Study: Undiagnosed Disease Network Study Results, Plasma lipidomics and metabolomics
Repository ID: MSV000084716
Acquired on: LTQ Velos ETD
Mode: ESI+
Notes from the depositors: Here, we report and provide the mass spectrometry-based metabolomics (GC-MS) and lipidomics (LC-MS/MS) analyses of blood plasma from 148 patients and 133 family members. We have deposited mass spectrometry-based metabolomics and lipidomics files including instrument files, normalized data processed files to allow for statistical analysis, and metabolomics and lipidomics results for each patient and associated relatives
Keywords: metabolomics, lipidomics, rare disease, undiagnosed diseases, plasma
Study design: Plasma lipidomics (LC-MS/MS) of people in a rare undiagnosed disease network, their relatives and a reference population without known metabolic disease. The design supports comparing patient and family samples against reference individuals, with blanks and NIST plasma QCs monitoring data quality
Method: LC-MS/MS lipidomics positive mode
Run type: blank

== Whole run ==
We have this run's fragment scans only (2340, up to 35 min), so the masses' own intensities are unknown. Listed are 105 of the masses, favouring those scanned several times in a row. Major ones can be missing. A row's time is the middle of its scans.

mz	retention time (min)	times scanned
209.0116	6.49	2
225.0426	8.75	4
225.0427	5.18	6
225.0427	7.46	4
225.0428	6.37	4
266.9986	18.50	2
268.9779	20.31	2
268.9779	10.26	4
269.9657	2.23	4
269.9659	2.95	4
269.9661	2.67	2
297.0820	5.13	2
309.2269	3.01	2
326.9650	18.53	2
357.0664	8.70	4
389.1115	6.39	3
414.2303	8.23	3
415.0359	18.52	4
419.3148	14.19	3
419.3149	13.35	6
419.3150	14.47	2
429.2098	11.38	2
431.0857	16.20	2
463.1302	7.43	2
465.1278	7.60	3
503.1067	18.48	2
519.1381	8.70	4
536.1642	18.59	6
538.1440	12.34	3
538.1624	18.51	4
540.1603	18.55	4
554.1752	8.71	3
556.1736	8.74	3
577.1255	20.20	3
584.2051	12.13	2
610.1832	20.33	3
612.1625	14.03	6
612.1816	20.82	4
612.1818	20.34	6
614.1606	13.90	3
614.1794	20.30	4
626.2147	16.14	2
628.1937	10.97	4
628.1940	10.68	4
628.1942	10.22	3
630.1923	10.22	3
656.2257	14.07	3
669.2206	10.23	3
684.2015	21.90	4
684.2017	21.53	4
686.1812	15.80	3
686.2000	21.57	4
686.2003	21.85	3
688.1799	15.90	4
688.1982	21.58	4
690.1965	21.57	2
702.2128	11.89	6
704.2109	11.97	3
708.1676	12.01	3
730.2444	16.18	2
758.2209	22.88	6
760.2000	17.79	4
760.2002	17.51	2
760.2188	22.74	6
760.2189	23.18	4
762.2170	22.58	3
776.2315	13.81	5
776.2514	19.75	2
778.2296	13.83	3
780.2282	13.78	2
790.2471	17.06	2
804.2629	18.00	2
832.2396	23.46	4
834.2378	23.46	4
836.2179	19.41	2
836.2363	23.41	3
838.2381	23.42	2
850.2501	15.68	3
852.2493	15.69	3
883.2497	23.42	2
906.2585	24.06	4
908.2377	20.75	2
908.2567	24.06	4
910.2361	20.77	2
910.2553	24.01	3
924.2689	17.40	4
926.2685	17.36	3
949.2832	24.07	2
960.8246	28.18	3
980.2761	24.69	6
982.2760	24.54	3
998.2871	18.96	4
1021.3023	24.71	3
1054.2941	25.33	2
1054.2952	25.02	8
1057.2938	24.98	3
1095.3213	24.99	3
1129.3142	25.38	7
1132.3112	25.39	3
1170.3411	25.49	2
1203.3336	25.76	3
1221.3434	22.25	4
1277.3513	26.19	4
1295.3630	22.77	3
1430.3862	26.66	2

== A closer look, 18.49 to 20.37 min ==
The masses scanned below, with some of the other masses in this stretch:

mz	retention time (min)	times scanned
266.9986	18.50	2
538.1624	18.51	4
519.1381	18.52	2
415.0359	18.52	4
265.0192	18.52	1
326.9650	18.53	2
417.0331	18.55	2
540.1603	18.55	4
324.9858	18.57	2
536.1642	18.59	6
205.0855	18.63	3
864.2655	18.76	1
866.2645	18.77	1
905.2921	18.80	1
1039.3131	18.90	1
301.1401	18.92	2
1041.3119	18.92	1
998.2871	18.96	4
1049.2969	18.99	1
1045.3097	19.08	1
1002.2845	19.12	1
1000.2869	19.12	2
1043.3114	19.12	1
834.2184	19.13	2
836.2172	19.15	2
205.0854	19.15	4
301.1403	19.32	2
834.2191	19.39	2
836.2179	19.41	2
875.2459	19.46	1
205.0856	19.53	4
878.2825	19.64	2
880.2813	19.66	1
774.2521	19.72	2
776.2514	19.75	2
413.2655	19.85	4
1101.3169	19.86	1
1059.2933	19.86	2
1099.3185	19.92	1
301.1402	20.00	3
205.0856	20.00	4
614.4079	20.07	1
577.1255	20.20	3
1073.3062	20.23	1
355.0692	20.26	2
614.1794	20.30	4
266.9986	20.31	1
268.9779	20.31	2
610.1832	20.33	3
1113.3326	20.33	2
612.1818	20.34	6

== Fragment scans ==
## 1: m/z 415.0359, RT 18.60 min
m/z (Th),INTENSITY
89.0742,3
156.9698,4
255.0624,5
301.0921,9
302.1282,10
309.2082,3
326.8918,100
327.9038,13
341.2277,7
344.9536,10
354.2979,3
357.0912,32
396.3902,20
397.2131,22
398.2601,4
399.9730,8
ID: Reads as inorganic or metal-containing ion. This scan alone may not settle the call. (p = 0.78)

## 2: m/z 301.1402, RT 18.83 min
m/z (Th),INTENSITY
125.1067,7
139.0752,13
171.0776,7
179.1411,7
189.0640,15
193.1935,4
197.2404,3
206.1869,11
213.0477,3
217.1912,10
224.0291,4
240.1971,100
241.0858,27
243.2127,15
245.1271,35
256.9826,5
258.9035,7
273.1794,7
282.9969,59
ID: Composition C16H22NaO4+; not identified further. Another ion of the same compound would help confirm this. Some main peaks are unassigned, so the spectrum may be mixed.

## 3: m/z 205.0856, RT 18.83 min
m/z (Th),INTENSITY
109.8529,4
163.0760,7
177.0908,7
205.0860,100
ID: Likely formula C12H12O3 ([M+H]+, ion C12H13O3+). (p = 0.75).
Assigned peaks: m/z 205.0860 precursor | m/z 177.0908 C11H13O2+ loss of CO | m/z 163.0760 C10H11O2+ loss of C2H2O
Possible structures (probability): 7,8-dihydroxy-3,5,7-trimethyl-8H-isochromen-6-one, CC1=CC2=C(C)C(=O)C(C)(O)C(O)C2=CO1 as [M+H-H2O]+, p=0.09 | (4-methyl-2H-chromen-7-yl) acetate, CC(=O)Oc1ccc2c(c1)OCC=C2C as [M+H]+, p=0.04 | 1-(5-methoxy-2-methyl-1-benzofuran-7-yl)ethanone, COc1cc(C(C)=O)c2oc(C)cc2c1 as [M+H]+, p=0.03 | other, p=0.84

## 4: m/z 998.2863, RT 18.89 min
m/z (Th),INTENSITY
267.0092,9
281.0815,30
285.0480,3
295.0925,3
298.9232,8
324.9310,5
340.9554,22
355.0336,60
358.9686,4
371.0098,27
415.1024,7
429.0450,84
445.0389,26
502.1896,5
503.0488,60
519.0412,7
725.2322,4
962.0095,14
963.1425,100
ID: Reads as siloxane background ion. This scan alone may not settle the call. (p = 0.93)

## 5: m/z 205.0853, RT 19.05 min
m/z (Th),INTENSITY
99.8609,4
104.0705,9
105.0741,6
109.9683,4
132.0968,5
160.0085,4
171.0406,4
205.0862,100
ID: Best ion formula, uncertain: C12H13O3+. This scan alone may not settle the call.

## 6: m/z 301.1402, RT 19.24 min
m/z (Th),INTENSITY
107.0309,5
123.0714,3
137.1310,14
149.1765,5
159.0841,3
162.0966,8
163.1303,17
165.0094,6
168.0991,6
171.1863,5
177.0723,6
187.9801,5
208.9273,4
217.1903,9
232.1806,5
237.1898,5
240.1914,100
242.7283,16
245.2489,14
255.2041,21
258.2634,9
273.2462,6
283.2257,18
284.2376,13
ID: Composition C16H22NaO4+; not identified further. Another ion of the same compound would help confirm this.

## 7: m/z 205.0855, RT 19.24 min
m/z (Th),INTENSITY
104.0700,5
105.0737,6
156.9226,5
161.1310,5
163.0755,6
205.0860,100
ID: Likely formula C12H12O3 ([M+H]+, ion C12H13O3+).

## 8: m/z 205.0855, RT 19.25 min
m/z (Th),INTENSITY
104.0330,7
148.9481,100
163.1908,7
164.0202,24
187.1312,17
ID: Best ion formula, uncertain: C12H13O3+. This scan alone may not settle the call. Some main peaks are unassigned, so the spectrum may be mixed.

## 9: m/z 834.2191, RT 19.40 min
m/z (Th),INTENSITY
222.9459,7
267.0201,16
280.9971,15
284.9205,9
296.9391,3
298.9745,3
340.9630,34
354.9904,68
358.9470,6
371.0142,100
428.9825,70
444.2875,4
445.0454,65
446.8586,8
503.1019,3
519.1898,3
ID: Reads as siloxane background ion. This scan alone may not settle the call. (p = 0.93)

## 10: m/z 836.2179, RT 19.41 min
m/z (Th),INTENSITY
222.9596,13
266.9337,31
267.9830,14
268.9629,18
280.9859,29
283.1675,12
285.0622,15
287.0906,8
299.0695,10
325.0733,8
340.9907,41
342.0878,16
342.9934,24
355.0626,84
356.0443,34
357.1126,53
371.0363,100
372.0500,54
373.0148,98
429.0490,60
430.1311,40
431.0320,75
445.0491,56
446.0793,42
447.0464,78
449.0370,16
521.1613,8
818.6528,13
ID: Reads as siloxane background ion. This scan alone may not settle the call. (p = 0.93)

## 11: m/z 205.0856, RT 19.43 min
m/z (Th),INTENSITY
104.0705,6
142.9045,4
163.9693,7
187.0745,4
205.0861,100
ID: Best ion formula, uncertain: C12H13O3+. This scan alone may not settle the call.

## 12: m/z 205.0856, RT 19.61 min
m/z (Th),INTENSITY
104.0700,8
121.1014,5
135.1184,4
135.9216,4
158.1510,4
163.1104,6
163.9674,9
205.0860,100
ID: Best ion formula, uncertain: C12H13O3+. This scan alone may not settle the call.

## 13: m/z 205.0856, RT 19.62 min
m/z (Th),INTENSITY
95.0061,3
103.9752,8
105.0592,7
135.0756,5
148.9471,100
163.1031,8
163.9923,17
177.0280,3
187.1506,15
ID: Best ion formula, uncertain: C12H13O3+. This scan alone may not settle the call. Some main peaks are unassigned, so the spectrum may be mixed.

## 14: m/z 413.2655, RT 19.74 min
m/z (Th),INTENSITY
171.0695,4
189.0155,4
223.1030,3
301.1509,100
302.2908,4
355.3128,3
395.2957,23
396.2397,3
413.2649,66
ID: Best ion formula, uncertain: C24H38NaO4+. This scan alone may not settle the call. Some main peaks are unassigned, so the spectrum may be mixed.

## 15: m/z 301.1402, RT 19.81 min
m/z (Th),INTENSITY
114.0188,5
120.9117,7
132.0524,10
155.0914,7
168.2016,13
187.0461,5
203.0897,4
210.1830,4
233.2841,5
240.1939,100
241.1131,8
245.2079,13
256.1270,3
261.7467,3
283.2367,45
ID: Composition C16H22NaO4+; not identified further. Another ion of the same compound would help confirm this.

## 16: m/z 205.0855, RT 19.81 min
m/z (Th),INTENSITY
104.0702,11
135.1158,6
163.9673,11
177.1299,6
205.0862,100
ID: Best ion formula, uncertain: C12H13O3+. This scan alone may not settle the call.

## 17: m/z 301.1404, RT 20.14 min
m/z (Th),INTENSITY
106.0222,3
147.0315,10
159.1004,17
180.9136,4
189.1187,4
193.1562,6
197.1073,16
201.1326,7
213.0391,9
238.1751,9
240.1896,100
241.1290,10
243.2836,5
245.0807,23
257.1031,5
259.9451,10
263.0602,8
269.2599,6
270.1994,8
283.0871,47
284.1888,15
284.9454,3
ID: Best ion formula, uncertain: C16H22NaO4+.

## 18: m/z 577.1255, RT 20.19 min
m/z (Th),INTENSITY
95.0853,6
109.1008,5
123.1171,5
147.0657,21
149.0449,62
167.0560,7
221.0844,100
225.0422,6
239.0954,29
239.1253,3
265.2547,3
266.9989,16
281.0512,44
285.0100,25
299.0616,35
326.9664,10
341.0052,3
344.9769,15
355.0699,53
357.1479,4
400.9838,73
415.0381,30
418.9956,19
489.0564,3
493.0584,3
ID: Small ions: 109.1008 C8H13+, 95.0853 C7H11+.

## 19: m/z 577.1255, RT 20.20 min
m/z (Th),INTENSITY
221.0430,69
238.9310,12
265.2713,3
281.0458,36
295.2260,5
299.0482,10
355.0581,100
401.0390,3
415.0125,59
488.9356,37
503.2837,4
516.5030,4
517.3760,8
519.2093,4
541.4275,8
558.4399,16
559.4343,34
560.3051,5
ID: Reads as siloxane background ion. This scan alone may not settle the call. (p = 0.93)

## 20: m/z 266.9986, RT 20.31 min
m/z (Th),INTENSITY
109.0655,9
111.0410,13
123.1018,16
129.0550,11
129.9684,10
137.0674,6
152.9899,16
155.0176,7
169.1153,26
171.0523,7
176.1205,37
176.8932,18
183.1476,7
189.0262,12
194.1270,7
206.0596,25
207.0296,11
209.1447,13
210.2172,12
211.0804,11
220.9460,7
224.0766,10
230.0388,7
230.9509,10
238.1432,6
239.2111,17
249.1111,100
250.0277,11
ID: No annotation.

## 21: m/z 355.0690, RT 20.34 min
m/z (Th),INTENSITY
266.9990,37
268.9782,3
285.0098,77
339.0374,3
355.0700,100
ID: Reads as siloxane background ion. (p = 0.95)

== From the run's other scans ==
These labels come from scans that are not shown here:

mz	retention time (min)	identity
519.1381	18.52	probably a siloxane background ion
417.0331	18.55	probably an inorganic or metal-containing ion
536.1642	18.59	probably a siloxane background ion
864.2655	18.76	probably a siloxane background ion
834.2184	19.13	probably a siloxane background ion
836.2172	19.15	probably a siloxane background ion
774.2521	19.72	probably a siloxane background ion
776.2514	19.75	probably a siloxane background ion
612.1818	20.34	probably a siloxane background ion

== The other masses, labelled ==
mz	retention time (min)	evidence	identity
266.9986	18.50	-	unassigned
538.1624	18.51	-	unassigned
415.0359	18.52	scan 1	probably an inorganic or metal-containing ion
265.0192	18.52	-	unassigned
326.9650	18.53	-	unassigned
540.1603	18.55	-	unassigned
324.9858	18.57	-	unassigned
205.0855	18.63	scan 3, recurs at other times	probably C12H12O3 [M+H]+ (perhaps background, or a peak's tail)
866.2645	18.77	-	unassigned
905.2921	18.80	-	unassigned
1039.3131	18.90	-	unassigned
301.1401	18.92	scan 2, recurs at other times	probably C16H22NaO4+ (the spectrum may be mixed) (perhaps background, or a peak's tail)
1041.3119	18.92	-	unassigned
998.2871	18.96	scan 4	probably a siloxane background ion
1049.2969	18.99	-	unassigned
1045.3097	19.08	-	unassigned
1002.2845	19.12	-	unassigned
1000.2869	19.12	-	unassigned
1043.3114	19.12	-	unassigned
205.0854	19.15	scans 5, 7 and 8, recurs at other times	probably C12H12O3 [M+H]+ (perhaps background, or a peak's tail)
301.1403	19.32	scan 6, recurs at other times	probably C16H22NaO4+ (perhaps background, or a peak's tail)
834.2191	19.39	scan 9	probably a siloxane background ion
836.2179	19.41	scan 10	probably a siloxane background ion
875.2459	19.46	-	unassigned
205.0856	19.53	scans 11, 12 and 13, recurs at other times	tentatively C12H13O3+ (perhaps background, or a peak's tail)
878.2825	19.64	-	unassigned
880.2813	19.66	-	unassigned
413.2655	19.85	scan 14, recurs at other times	tentatively C24H38NaO4+ (the spectrum may be mixed) (perhaps background, or a peak's tail)
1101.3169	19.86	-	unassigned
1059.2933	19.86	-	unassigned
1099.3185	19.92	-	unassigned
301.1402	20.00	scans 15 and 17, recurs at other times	probably C16H22NaO4+ (perhaps background, or a peak's tail)
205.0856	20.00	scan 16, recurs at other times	tentatively C12H13O3+ (perhaps background, or a peak's tail)
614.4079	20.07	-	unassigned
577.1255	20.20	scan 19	probably a siloxane background ion
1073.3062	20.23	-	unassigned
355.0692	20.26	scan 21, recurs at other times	probably a siloxane background ion (perhaps background, or a peak's tail)
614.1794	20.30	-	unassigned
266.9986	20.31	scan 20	unassigned
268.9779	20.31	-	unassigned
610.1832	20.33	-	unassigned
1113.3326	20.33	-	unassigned